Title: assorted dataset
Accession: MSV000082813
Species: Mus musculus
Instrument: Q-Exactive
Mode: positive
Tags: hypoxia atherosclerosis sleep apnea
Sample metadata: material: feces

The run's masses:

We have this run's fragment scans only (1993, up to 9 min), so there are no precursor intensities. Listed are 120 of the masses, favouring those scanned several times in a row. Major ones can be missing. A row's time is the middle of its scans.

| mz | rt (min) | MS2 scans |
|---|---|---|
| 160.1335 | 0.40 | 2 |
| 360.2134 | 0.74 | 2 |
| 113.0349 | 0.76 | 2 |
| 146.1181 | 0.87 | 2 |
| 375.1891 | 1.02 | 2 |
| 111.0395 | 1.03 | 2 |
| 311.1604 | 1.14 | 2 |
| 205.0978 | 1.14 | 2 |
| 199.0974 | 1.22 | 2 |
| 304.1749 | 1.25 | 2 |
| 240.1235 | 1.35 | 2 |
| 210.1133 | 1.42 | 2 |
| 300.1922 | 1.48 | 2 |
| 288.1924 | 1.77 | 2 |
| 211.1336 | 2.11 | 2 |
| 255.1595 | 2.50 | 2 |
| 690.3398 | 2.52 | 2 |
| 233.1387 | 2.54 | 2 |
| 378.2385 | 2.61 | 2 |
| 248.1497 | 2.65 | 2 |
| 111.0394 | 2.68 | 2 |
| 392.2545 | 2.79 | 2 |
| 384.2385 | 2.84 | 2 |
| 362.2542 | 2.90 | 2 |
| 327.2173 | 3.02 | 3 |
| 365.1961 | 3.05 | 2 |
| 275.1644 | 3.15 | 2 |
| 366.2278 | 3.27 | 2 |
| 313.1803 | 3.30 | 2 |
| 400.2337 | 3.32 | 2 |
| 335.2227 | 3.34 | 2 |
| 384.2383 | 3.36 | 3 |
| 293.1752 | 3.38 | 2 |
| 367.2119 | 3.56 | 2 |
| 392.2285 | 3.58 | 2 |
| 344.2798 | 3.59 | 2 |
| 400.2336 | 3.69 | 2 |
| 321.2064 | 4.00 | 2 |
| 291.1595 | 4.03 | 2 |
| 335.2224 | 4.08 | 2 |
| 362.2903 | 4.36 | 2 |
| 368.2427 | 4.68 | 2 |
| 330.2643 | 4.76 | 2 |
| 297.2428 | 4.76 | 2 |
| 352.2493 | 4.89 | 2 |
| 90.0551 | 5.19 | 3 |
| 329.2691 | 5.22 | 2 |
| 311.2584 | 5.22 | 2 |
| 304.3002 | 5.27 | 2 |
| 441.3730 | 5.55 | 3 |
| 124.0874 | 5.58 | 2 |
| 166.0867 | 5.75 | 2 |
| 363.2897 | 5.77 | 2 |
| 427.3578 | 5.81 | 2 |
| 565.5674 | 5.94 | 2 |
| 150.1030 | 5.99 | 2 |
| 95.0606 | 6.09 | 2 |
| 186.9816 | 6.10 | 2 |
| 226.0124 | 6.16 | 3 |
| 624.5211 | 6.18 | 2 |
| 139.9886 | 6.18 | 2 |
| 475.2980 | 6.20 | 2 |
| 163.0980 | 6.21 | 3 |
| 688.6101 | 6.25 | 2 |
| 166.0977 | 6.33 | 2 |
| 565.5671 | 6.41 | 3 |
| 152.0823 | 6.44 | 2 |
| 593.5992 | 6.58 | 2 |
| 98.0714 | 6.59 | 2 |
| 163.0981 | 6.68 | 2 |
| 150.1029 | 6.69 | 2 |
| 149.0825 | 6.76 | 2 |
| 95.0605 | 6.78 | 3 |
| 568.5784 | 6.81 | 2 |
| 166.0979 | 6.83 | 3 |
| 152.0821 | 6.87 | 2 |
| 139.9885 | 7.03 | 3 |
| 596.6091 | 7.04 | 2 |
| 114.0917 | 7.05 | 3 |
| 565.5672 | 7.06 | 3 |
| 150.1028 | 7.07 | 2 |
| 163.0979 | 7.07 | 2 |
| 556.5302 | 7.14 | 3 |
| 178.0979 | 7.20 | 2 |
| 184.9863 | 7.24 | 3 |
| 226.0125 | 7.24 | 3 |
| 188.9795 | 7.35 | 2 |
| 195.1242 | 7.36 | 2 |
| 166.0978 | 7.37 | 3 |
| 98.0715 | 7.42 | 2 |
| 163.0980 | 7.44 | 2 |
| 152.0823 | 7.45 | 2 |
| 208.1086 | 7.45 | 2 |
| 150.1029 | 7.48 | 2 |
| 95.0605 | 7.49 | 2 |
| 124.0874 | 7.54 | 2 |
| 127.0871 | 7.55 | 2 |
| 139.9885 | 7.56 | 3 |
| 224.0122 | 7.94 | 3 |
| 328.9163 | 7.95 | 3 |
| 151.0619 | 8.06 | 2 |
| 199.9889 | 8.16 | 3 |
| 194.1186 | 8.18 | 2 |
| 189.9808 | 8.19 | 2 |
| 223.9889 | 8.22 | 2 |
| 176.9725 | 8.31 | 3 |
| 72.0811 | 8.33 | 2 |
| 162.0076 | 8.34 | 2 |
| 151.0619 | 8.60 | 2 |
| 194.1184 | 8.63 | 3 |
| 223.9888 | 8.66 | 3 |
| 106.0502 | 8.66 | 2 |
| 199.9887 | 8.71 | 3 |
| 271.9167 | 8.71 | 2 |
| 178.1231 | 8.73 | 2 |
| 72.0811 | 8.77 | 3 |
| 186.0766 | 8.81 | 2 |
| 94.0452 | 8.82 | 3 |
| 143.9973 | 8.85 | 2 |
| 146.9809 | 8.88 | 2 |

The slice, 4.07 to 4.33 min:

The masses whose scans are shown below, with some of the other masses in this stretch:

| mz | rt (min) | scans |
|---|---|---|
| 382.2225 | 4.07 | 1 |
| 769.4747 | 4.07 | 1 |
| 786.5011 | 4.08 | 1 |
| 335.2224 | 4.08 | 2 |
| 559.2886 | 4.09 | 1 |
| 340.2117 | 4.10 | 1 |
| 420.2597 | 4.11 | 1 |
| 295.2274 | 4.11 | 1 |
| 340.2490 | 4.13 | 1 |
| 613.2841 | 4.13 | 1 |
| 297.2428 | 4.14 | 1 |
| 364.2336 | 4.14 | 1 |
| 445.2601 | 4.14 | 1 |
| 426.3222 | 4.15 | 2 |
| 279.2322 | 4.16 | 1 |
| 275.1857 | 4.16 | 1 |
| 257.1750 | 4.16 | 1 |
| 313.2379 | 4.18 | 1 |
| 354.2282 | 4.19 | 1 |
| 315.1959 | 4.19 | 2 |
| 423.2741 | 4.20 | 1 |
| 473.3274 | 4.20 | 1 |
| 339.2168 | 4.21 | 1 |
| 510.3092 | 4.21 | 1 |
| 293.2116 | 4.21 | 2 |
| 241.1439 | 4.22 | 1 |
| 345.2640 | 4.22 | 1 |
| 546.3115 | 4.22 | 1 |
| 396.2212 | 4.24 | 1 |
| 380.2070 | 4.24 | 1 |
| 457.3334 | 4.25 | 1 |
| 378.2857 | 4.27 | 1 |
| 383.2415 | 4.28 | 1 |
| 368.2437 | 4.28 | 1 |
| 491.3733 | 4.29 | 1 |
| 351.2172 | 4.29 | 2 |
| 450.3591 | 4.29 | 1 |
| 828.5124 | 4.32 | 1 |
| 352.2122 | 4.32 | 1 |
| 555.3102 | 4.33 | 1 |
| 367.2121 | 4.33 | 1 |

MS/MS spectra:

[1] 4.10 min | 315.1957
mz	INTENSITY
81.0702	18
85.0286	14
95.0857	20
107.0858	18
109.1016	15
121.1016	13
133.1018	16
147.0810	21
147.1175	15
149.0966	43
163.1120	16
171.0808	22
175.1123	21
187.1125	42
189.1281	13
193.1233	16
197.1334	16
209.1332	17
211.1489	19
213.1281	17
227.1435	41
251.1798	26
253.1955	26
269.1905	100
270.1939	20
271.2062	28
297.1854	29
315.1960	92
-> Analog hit: 7-hydroxy-1,4a-dimethyl-9-oxo-7-propan-2-yl-2,3,4,4b,5,6,10,10a-octahydrophenanthrene-1-carboxylic acid | CC(C)C1(O)C=C2C(=O)CC3C(C)(C(=O)O)CCCC3(C)C2CC1 | [M+H-H2O]+ | delta -2.0157 | -H2. That gives C20H27O3+. Treat the relationship as a lead only.
Annotated peaks:
- 315.1960 C20H27O3+ (precursor)
- 297.1854 C20H25O2+ loss of H2O
- 271.2062 C19H27O+ loss of CO2
- 269.1905 C19H25O+ loss of CH2O2
- 253.1955 C19H25+ loss of CH2O3
- 251.1798 C19H23+ loss of CH2O2 + H2O
- 227.1435 C16H19O+ loss of C4H8O2
- 213.1281 C15H17O+
- 211.1489 C16H19+
- 209.1332 C16H17+
- 197.1334 C15H17+
- 189.1281 C13H17O+
- 187.1125 C13H15O+
- 175.1123 C12H15O+
- 163.1120 C11H15O+
- 149.0966 C10H13O+
- 147.1175 C11H15+
- 147.0810 C10H11O+
- 109.1016 C8H13+
- 107.0858 C8H11+
- 95.0857 C7H11+
- 81.0702 C6H9+

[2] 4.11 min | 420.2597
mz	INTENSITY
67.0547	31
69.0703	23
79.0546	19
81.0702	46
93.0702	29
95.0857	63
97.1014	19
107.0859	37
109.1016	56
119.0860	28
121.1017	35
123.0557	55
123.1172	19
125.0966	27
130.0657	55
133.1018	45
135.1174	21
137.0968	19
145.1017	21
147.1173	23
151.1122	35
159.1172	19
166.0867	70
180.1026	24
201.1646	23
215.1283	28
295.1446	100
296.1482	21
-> Tentative composition C20H38NO8+.
Annotated peaks:
- 215.1283 C11H19O4+
- 201.1646 C15H21+
- 180.1026 C10H14NO2+
- 166.0867 C9H12NO2+
- 159.1172 C12H15+
- 151.1122 C10H15O+
- 147.1173 C11H15+
- 145.1017 C11H13+
- 137.0968 C9H13O+
- 135.1174 C10H15+
- 130.0657 C9H8N+
- 125.0966 C8H13O+
- 123.1172 C9H15+
- 119.0860 C9H11+
- 109.1016 C8H13+
- 107.0859 C8H11+
- 97.1014 C7H13+
- 95.0857 C7H11+
- 93.0702 C7H9+
- 81.0702 C6H9+
- 79.0546 C6H7+
- 69.0703 C5H9+
- 67.0547 C5H7+

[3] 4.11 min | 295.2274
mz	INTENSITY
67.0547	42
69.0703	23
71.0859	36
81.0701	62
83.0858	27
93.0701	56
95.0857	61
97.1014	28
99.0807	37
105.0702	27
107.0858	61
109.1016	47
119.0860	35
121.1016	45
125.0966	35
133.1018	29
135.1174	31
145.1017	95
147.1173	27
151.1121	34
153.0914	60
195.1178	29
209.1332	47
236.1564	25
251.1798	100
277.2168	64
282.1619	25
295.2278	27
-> Ion formula C18H31O3+; adduct and structure open.
Annotated peaks:
- 295.2278 C18H31O3+ (precursor)
- 277.2168 C18H29O2+ loss of H2O
- 153.0914 C9H13O2+
- 151.1121 C10H15O+
- 147.1173 C11H15+
- 145.1017 C11H13+
- 135.1174 C10H15+
- 125.0966 C8H13O+
- 119.0860 C9H11+
- 109.1016 C8H13+
- 107.0858 C8H11+
- 105.0702 C8H9+
- 99.0807 C6H11O+
- 97.1014 C7H13+
- 95.0857 C7H11+
- 93.0701 C7H9+
- 83.0858 C6H11+
- 81.0701 C6H9+
- 71.0859 C5H11+
- 69.0703 C5H9+
- 67.0547 C5H7+

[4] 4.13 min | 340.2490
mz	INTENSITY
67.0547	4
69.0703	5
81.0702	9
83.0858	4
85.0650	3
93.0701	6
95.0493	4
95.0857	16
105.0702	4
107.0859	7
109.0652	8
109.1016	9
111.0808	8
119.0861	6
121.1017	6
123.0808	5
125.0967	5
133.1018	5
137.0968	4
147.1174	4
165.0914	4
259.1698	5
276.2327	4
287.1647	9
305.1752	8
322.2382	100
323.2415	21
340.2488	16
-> Ion C19H34NO4+, likely [M+H]+ of C19H33NO4; structure open.
Annotated peaks:
- 340.2488 C19H34NO4+ (precursor)
- 322.2382 C19H32NO3+ loss of H2O
- 259.1698 C17H23O2+
- 165.0914 C10H13O2+
- 137.0968 C9H13O+
- 125.0967 C8H13O+
- 123.0808 C8H11O+
- 119.0861 C9H11+
- 111.0808 C7H11O+
- 109.1016 C8H13+
- 109.0652 C7H9O+
- 107.0859 C8H11+
- 95.0857 C7H11+
- 93.0701 C7H9+
- 81.0702 C6H9+
- 69.0703 C5H9+

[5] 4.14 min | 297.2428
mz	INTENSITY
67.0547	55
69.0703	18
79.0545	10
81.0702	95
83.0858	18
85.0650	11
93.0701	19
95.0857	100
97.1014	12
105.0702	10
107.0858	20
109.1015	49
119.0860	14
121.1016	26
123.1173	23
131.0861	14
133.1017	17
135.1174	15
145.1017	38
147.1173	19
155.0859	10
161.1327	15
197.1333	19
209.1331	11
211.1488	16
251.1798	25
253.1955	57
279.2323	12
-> Tentatively the lipid FA 18:1;O2 (C18H34O4, [M+H-H2O]+).
Annotated peaks:
- 279.2323 C18H31O2+ loss of H2O
- 161.1327 C12H17+
- 147.1173 C11H15+
- 145.1017 C11H13+
- 135.1174 C10H15+
- 131.0861 C10H11+
- 123.1173 C9H15+
- 119.0860 C9H11+
- 109.1015 C8H13+
- 107.0858 C8H11+
- 105.0702 C8H9+
- 97.1014 C7H13+
- 95.0857 C7H11+
- 93.0701 C7H9+
- 85.0650 C5H9O+
- 83.0858 C6H11+
- 81.0702 C6H9+
- 79.0545 C6H7+
- 69.0703 C5H9+
- 67.0547 C5H7+

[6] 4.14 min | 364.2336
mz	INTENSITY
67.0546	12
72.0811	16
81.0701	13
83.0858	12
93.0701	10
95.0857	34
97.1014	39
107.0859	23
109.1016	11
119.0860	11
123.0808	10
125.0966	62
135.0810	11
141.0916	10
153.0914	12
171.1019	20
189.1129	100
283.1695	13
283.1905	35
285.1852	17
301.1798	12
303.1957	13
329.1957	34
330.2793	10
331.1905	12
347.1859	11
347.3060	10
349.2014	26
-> Ion C17H34NO7+, likely [M+NH4]+ of C17H30O7; structure open.
Annotated peaks:
- 329.1957 C17H29O6+ loss of H2O + NH3
- 283.1905 C16H27O4+
- 189.1129 C9H17O4+
- 171.1019 C9H15O3+
- 153.0914 C9H13O2+
- 141.0916 C8H13O2+
- 135.0810 C9H11O+
- 125.0966 C8H13O+
- 123.0808 C8H11O+
- 119.0860 C9H11+
- 109.1016 C8H13+
- 107.0859 C8H11+
- 97.1014 C7H13+
- 95.0857 C7H11+
- 93.0701 C7H9+
- 83.0858 C6H11+
- 81.0701 C6H9+
- 67.0546 C5H7+

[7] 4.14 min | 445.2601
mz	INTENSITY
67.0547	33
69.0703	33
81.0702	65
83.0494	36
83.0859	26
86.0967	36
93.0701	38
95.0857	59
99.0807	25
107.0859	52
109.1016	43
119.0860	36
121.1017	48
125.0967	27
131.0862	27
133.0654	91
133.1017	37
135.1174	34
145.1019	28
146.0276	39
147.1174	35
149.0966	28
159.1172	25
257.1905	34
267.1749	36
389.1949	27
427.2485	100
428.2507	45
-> Low-mass fragments fit 159.1172 C12H15+, 149.0966 C10H13O+, 147.1174 C11H15+, 145.1019 C11H13+, 135.1174 C10H15+, 131.0862 C10H11+, 125.0967 C8H13O+, 119.0860 C9H11+, 109.1016 C8H13+, 107.0859 C8H11+, 99.0807 C6H11O+, 95.0857 C7H11+, 93.0701 C7H9+, 86.0967 C5H12N+, 83.0859 C6H11+, 83.0494 C5H7O+, 81.0702 C6H9+, 69.0703 C5H9+, 67.0547 C5H7+. Commonly read as 86.0967 (leucine or isoleucine immonium), though other structures fit.

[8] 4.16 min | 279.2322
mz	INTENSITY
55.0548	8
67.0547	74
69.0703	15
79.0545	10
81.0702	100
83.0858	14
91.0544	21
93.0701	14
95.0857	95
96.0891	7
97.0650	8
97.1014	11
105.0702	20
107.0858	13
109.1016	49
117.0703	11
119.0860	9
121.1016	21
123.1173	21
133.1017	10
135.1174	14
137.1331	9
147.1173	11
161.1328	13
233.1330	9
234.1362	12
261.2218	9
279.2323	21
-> Elutes with scan 5, and the two masses fit one molecule, C18H34O4, as [M+H-H2O]+ there and [M+H-2H2O]+ here. That would make the ion C18H31O2+.
Annotated peaks:
- 279.2323 C18H31O2+ (precursor)
- 261.2218 C18H29O+ loss of H2O
- 161.1328 C12H17+
- 147.1173 C11H15+
- 137.1331 C10H17+
- 135.1174 C10H15+
- 123.1173 C9H15+
- 119.0860 C9H11+
- 117.0703 C9H9+
- 109.1016 C8H13+
- 107.0858 C8H11+
- 105.0702 C8H9+
- 97.1014 C7H13+
- 97.0650 C6H9O+
- 95.0857 C7H11+
- 93.0701 C7H9+
- 91.0544 C7H7+
- 83.0858 C6H11+
- 81.0702 C6H9+
- 79.0545 C6H7+
- 69.0703 C5H9+
- 67.0547 C5H7+
- 55.0548 C4H7+

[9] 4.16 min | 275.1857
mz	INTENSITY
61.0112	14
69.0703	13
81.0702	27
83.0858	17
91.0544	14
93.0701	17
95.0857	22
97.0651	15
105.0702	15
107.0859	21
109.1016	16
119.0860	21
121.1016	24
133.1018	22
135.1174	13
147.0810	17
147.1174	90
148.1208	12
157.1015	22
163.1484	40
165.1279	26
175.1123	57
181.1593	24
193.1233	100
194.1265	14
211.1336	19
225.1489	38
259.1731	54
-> Ion C14H27O5+, likely [M+H]+ of C14H26O5; structure open.
Annotated peaks:
- 225.1489 C13H21O3+
- 211.1336 C12H19O3+
- 193.1233 C12H17O2+
- 181.1593 C12H21O+ loss of C2H6O4
- 175.1123 C12H15O+
- 165.1279 C11H17O+
- 163.1484 C12H19+
- 157.1015 C12H13+
- 147.1174 C11H15+
- 147.0810 C10H11O+
- 135.1174 C10H15+
- 119.0860 C9H11+
- 109.1016 C8H13+
- 107.0859 C8H11+
- 105.0702 C8H9+
- 97.0651 C6H9O+
- 95.0857 C7H11+
- 93.0701 C7H9+
- 91.0544 C7H7+
- 83.0858 C6H11+
- 81.0702 C6H9+
- 69.0703 C5H9+
Ranked candidates for C14H26O5 [M+H]+:
- 0.17 dimethyl 3-hydroxydodecanedioate, COC(=O)CCCCCCCCC(O)CC(=O)OC
- 0.83 something else

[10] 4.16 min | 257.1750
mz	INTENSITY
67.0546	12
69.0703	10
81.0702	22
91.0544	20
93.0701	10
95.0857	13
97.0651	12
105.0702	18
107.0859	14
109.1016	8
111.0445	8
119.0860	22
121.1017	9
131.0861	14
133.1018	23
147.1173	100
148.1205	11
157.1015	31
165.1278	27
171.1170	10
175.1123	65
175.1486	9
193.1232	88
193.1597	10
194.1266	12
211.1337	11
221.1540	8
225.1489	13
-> Appears at about the same time as scan 9, and the two masses fit one molecule, C14H26O5, as [M+H]+ there and [M+H-H2O]+ here. That would make the ion C14H25O4+.
Annotated peaks:
- 225.1489 C13H21O3+ loss of CH4O
- 221.1540 C14H21O2+ loss of 2 H2O
- 211.1337 C12H19O3+ loss of C2H6O
- 193.1597 C13H21O+ loss of CH2O2 + H2O
- 193.1232 C12H17O2+
- 175.1486 C13H19+
- 175.1123 C12H15O+
- 171.1170 C13H15+
- 165.1278 C11H17O+ loss of C3H8O3
- 157.1015 C12H13+
- 147.1173 C11H15+
- 131.0861 C10H11+
- 119.0860 C9H11+
- 111.0445 C6H7O2+
- 109.1016 C8H13+
- 107.0859 C8H11+
- 105.0702 C8H9+
- 97.0651 C6H9O+
- 95.0857 C7H11+
- 93.0701 C7H9+
- 91.0544 C7H7+
- 81.0702 C6H9+
- 69.0703 C5H9+
- 67.0546 C5H7+
Ranked candidates for C14H24O4 [M+H]+:
- 0.17 dimethyl (E)-dodec-2-enedioate, COC(=O)C=CCCCCCCCCC(=O)OC
- 0.05 dimethyl (E)-5,6-dimethyldec-5-enedioate, COC(=O)CCCC(C)=C(C)CCCC(=O)OC
- 0.03 dimethyl 6-methylideneundecanedioate, C=C(CCCCC(=O)OC)CCCCC(=O)OC
- 0.75 something else

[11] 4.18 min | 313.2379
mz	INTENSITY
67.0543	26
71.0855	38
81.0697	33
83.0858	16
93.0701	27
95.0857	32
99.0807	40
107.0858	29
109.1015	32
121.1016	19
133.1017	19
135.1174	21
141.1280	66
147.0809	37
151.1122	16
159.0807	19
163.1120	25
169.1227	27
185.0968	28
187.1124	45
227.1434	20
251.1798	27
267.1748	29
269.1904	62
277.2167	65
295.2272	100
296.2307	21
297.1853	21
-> Ion formula C18H33O4+; adduct and structure open.
Annotated peaks:
- 295.2272 C18H31O3+ loss of H2O
- 277.2167 C18H29O2+ loss of 2 H2O
- 169.1227 C10H17O2+
- 163.1120 C11H15O+
- 159.0807 C11H11O+
- 151.1122 C10H15O+
- 147.0809 C10H11O+
- 141.1280 C9H17O+
- 135.1174 C10H15+
- 109.1015 C8H13+
- 107.0858 C8H11+
- 99.0807 C6H11O+
- 95.0857 C7H11+
- 93.0701 C7H9+
- 83.0858 C6H11+
- 81.0697 C6H9+
- 71.0855 C5H11+
- 67.0543 C5H7+

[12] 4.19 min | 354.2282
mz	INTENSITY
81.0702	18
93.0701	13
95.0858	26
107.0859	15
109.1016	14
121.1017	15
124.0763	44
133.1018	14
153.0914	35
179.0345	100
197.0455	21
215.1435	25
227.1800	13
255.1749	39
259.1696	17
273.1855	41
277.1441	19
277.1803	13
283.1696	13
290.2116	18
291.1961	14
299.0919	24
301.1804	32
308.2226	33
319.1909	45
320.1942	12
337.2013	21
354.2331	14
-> Ion formula C19H32NO5+; adduct and structure open.
Annotated peaks:
- 337.2013 C19H29O5+ loss of NH3
- 319.1909 C19H27O4+ loss of H2O + NH3
- 308.2226 C18H30NO3+ loss of CH2O2
- 301.1804 C19H25O3+ loss of 2 H2O + NH3
- 291.1961 C18H27O3+ loss of CH5NO2
- 290.2116 C18H28NO2+ loss of CH2O2 + H2O
- 283.1696 C19H23O2+
- 277.1803 C17H25O3+ loss of C2H7NO2
- 277.1441 C16H21O4+
- 273.1855 C18H25O2+
- 259.1696 C17H23O2+
- 255.1749 C18H23O+
- 227.1800 C17H23+
- 197.0455 C9H9O5+
- 179.0345 C9H7O4+
- 153.0914 C9H13O2+
- 109.1016 C8H13+
- 107.0859 C8H11+
- 95.0858 C7H11+
- 93.0701 C7H9+
- 81.0702 C6H9+

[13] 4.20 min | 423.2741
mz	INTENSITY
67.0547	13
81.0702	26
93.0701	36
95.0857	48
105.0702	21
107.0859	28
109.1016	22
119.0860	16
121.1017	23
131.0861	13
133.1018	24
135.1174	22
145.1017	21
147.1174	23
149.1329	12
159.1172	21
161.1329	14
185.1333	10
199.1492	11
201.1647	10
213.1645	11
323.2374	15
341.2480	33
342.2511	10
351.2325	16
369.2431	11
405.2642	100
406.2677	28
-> Ion formula C24H39O6+; adduct and structure open.
Annotated peaks:
- 405.2642 C24H37O5+ loss of H2O
- 369.2431 C24H33O3+ loss of 3 H2O
- 351.2325 C24H31O2+
- 341.2480 C23H33O2+
- 323.2374 C23H31O+
- 213.1645 C16H21+
- 201.1647 C15H21+
- 199.1492 C15H19+
- 185.1333 C14H17+
- 161.1329 C12H17+
- 159.1172 C12H15+
- 149.1329 C11H17+
- 147.1174 C11H15+
- 145.1017 C11H13+
- 135.1174 C10H15+
- 131.0861 C10H11+
- 119.0860 C9H11+
- 109.1016 C8H13+
- 107.0859 C8H11+
- 105.0702 C8H9+
- 95.0857 C7H11+
- 93.0701 C7H9+
- 81.0702 C6H9+
- 67.0547 C5H7+

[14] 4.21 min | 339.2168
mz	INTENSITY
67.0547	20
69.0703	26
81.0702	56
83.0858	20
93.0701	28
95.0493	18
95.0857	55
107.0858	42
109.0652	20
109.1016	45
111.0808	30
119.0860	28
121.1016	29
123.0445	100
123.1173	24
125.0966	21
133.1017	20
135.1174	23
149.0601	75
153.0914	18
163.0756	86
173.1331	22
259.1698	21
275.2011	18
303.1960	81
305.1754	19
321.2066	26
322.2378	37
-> Ion C19H31O5+, likely [M+H]+ of C19H30O5; structure open.
Annotated peaks:
- 321.2066 C19H29O4+ loss of H2O
- 305.1754 C18H25O4+
- 303.1960 C19H27O3+ loss of 2 H2O
- 275.2011 C18H27O2+ loss of CH2O2 + H2O
- 259.1698 C17H23O2+
- 173.1331 C13H17+
- 163.0756 C10H11O2+
- 153.0914 C9H13O2+
- 149.0601 C9H9O2+
- 135.1174 C10H15+
- 125.0966 C8H13O+
- 123.1173 C9H15+
- 123.0445 C7H7O2+
- 119.0860 C9H11+
- 111.0808 C7H11O+
- 109.1016 C8H13+
- 109.0652 C7H9O+
- 107.0858 C8H11+
- 95.0857 C7H11+
- 95.0493 C6H7O+
- 93.0701 C7H9+
- 83.0858 C6H11+
- 81.0702 C6H9+
- 69.0703 C5H9+
- 67.0547 C5H7+

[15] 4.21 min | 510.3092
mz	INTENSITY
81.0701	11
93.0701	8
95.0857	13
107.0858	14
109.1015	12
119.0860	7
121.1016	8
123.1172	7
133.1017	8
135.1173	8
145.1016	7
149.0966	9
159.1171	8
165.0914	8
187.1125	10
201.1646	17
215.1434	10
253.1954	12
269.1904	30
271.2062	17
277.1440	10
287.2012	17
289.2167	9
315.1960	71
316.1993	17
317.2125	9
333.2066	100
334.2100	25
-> Low-mass fragments fit 159.1171 C12H15+, 149.0966 C10H13O+, 145.1016 C11H13+, 135.1173 C10H15+, 123.1172 C9H15+, 119.0860 C9H11+, 109.1015 C8H13+, 107.0858 C8H11+, 95.0857 C7H11+, 93.0701 C7H9+, 81.0701 C6H9+.

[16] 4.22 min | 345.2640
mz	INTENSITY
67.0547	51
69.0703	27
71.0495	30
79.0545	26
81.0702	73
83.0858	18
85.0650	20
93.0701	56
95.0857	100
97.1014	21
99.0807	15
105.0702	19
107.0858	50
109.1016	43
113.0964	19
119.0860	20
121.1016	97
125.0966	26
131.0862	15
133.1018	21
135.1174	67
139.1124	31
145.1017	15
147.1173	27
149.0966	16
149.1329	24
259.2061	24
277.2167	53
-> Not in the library, but it fragments like FA 18:1;O2 offset by +30.0106 = +CH2O. So [M+H]+ of C19H36O5. The formula is firmer than the structure.
Annotated peaks:
- 149.1329 C11H17+
- 149.0966 C10H13O+
- 147.1173 C11H15+
- 145.1017 C11H13+
- 139.1124 C9H15O+
- 135.1174 C10H15+
- 131.0862 C10H11+
- 125.0966 C8H13O+
- 119.0860 C9H11+
- 113.0964 C7H13O+
- 109.1016 C8H13+
- 107.0858 C8H11+
- 105.0702 C8H9+
- 99.0807 C6H11O+
- 97.1014 C7H13+
- 95.0857 C7H11+
- 93.0701 C7H9+
- 85.0650 C5H9O+
- 83.0858 C6H11+
- 81.0702 C6H9+
- 79.0545 C6H7+
- 71.0495 C4H7O+
- 69.0703 C5H9+
- 67.0547 C5H7+

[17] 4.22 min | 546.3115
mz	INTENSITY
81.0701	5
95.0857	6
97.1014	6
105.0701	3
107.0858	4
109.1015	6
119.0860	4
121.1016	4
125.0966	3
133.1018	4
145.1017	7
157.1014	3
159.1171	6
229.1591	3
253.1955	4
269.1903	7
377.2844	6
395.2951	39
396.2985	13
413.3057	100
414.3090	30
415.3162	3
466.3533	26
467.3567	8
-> Tentative composition C27H48NO8S+. A better scan would help confirm this.

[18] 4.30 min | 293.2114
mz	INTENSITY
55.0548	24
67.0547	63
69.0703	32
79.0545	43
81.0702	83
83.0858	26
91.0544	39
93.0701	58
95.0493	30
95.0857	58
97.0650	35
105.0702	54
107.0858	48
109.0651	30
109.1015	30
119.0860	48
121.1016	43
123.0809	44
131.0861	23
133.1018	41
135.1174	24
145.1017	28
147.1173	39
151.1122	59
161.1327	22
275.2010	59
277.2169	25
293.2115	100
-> Ion formula C18H29O3+; adduct and structure open.
Annotated peaks:
- 293.2115 C18H29O3+ (precursor)
- 275.2010 C18H27O2+ loss of H2O
- 161.1327 C12H17+
- 151.1122 C10H15O+
- 147.1173 C11H15+
- 145.1017 C11H13+
- 135.1174 C10H15+
- 131.0861 C10H11+
- 123.0809 C8H11O+
- 119.0860 C9H11+
- 109.1015 C8H13+
- 109.0651 C7H9O+
- 107.0858 C8H11+
- 105.0702 C8H9+
- 97.0650 C6H9O+
- 95.0857 C7H11+
- 95.0493 C6H7O+
- 93.0701 C7H9+
- 91.0544 C7H7+
- 83.0858 C6H11+
- 81.0702 C6H9+
- 79.0545 C6H7+
- 69.0703 C5H9+
- 67.0547 C5H7+
- 55.0548 C4H7+

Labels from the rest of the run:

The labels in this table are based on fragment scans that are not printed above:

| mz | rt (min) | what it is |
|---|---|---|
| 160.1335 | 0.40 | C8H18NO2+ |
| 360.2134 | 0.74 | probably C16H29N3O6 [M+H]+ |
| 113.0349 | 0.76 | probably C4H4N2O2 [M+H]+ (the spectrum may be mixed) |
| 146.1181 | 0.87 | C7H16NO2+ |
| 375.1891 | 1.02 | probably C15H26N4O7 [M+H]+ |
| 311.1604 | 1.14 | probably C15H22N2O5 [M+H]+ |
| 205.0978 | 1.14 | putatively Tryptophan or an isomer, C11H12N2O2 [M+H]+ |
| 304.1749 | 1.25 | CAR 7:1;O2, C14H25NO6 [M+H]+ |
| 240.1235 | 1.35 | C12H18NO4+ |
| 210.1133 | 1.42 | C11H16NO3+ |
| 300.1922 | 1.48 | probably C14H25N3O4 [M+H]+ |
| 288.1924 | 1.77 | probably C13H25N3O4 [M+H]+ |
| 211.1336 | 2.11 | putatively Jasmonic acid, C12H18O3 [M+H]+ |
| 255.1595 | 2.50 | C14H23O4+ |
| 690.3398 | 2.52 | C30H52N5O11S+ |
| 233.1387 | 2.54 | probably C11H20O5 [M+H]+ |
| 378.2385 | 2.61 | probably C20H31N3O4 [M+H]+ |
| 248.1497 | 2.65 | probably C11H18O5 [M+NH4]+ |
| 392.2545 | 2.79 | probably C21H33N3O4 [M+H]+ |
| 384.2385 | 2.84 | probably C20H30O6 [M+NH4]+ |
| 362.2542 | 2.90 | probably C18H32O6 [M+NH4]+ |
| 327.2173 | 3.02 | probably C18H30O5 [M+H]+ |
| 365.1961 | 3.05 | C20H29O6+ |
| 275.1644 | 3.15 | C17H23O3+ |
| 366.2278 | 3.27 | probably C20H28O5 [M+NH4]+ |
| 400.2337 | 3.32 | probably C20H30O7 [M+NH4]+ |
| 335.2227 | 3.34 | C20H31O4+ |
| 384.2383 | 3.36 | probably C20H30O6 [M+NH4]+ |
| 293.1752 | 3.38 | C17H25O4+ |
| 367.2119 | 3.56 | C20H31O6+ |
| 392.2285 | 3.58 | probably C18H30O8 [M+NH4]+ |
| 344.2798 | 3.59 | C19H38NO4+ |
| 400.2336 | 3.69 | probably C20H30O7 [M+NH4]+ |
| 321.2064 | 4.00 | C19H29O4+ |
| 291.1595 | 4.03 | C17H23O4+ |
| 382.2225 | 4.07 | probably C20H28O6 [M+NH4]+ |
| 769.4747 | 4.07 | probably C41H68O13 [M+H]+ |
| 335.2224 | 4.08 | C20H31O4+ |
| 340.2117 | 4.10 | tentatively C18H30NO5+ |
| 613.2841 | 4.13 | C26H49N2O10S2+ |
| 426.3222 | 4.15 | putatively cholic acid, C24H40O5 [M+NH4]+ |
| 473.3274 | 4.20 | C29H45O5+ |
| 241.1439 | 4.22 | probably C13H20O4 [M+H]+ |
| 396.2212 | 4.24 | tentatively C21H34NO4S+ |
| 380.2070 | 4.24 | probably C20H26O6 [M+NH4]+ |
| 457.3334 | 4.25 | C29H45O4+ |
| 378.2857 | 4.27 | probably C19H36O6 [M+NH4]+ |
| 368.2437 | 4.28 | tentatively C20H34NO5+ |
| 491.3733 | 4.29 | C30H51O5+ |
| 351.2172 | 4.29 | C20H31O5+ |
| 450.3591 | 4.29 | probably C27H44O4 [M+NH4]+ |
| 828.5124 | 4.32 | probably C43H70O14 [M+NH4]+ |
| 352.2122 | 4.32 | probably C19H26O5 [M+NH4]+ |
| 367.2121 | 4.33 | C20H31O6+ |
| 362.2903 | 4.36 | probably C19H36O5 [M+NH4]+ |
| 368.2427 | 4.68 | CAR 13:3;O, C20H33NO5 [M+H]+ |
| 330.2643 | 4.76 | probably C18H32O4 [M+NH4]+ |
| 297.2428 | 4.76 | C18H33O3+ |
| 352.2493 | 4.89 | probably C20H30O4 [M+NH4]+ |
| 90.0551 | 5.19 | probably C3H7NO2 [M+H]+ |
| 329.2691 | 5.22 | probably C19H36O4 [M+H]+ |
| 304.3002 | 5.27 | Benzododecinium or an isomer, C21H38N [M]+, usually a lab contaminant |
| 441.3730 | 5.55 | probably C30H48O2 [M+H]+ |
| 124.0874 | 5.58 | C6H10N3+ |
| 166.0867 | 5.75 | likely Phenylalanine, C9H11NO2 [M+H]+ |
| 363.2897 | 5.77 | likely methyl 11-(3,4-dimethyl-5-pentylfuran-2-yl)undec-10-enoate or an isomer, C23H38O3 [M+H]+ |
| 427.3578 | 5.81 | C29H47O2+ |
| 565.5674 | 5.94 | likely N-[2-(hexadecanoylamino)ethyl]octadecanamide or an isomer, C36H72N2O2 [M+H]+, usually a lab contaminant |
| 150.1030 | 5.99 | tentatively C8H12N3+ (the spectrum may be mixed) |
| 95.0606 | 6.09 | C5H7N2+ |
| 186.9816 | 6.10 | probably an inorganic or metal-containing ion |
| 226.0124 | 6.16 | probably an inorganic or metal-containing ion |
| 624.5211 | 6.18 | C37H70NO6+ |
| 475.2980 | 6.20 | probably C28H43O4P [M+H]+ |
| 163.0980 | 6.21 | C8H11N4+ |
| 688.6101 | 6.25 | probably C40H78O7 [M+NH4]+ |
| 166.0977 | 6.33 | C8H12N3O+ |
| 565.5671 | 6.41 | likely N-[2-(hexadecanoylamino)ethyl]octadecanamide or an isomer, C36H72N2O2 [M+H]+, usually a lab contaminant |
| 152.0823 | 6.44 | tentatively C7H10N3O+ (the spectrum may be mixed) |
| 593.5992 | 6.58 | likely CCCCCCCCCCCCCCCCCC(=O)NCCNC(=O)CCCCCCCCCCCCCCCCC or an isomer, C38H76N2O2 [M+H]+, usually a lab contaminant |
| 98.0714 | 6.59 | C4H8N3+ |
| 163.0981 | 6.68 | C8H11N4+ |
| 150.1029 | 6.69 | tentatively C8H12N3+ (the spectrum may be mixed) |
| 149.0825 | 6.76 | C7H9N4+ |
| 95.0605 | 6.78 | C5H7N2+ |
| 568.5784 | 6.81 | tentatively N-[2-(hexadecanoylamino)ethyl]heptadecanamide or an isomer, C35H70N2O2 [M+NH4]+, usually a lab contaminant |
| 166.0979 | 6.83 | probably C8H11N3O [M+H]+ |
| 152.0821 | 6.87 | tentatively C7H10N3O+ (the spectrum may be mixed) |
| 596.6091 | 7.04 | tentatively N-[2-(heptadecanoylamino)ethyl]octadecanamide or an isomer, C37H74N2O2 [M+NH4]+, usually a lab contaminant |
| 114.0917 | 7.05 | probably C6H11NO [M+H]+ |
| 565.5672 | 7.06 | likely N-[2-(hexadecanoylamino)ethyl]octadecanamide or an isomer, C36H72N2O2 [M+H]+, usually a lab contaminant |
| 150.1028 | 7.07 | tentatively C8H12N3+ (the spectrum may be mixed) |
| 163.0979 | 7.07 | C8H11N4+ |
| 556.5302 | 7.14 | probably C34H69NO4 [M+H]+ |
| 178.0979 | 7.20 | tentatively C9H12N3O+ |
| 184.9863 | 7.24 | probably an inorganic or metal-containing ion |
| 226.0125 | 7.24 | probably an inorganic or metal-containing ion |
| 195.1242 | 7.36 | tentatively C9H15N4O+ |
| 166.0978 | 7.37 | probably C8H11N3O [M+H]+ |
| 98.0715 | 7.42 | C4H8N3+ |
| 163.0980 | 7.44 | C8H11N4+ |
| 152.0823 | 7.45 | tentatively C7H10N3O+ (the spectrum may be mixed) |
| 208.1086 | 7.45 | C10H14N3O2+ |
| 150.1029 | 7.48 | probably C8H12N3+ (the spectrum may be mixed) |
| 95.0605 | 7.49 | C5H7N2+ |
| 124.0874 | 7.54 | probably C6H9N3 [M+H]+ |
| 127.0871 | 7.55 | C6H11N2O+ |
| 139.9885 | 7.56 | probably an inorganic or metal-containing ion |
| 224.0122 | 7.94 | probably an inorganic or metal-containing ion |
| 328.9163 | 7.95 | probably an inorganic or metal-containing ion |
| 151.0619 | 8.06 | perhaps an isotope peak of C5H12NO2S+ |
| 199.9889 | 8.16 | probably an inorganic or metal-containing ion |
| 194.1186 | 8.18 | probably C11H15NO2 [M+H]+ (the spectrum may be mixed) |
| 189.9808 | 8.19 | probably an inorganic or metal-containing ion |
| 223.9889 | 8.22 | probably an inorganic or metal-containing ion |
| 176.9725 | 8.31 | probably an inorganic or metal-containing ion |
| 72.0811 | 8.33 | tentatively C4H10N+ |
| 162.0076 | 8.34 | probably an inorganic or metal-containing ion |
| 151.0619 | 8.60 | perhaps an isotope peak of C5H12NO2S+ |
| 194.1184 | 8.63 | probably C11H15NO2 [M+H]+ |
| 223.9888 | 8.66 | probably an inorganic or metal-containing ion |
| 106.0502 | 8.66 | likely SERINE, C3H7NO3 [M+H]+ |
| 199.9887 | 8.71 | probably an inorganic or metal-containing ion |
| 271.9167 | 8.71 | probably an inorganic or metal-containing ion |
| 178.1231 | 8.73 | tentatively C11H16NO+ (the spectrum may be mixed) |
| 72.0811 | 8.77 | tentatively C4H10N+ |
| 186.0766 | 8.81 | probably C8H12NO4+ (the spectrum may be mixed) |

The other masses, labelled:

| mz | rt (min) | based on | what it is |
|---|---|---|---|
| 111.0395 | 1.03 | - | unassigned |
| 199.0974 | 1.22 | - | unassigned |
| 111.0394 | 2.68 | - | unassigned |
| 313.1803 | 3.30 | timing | probably [M+H-2H2O]+ of the molecule that gives 366.2278 (C20H28O5) |
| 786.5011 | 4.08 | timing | probably [M+NH4]+ of the molecule that gives 769.4747 (C41H68O13) |
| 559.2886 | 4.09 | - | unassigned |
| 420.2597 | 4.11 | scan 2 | tentatively C20H38NO8+ |
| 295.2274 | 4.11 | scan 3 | C18H31O3+ |
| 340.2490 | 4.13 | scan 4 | probably C19H33NO4 [M+H]+ |
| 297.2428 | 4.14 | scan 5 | tentatively FA 18:1;O2, C18H34O4 [M+H-H2O]+ |
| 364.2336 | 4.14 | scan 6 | probably C17H30O7 [M+NH4]+ |
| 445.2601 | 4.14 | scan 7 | unassigned |
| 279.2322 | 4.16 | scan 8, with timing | probably [M+H-2H2O]+ of the molecule that gives 297.2428 (tentatively FA 18:1;O2) |
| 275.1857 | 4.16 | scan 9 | probably C14H26O5 [M+H]+ |
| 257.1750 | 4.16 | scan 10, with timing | probably [M+H-H2O]+ of the molecule that gives 275.1857 (C14H26O5) |
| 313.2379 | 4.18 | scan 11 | C18H33O4+ |
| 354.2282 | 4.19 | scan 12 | C19H32NO5+ |
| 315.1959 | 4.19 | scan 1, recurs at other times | C20H27O3+ (perhaps background, or a peak's tail) |
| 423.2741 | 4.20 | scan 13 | C24H39O6+ |
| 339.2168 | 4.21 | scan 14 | probably C19H30O5 [M+H]+ |
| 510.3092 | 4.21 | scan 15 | unassigned |
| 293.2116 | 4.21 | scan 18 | C18H29O3+ |
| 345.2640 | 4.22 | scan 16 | probably C19H36O5 [M+H]+ |
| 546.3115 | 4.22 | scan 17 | tentatively C27H48NO8S+ |
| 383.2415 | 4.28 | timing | probably [M+Na]+ of the molecule that gives 378.2857 (C19H36O6) |
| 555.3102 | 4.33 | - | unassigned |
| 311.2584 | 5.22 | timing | probably [M+H-H2O]+ of the molecule that gives 329.2691 (C19H36O4) |
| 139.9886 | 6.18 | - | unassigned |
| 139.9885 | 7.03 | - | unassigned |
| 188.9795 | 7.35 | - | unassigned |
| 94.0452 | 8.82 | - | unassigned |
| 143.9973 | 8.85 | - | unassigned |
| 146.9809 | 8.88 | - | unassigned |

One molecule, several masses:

- At 3.27 min, 2 masses probably come from one molecule, C20H28O5: 366.2278 [M+NH4]+ and 313.1803 [M+H-2H2O]+.
- At 4.07 min, 2 masses probably come from one molecule, C41H68O13: 769.4747 [M+H]+ and 786.5011 [M+NH4]+.
- At 4.14 min, 2 masses probably come from one molecule, tentatively FA 18:1;O2 (C18H34O4): 297.2428 [M+H-H2O]+ and 279.2322 [M+H-2H2O]+.
- At 4.16 min, 2 masses probably come from one molecule, C14H26O5: 275.1857 [M+H]+ and 257.1750 [M+H-H2O]+.
- At 4.27 min, 2 masses probably come from one molecule, C19H36O6: 378.2857 [M+NH4]+ and 383.2415 [M+Na]+.
- At 5.22 min, 2 masses probably come from one molecule, C19H36O4: 329.2691 [M+H]+ and 311.2584 [M+H-H2O]+.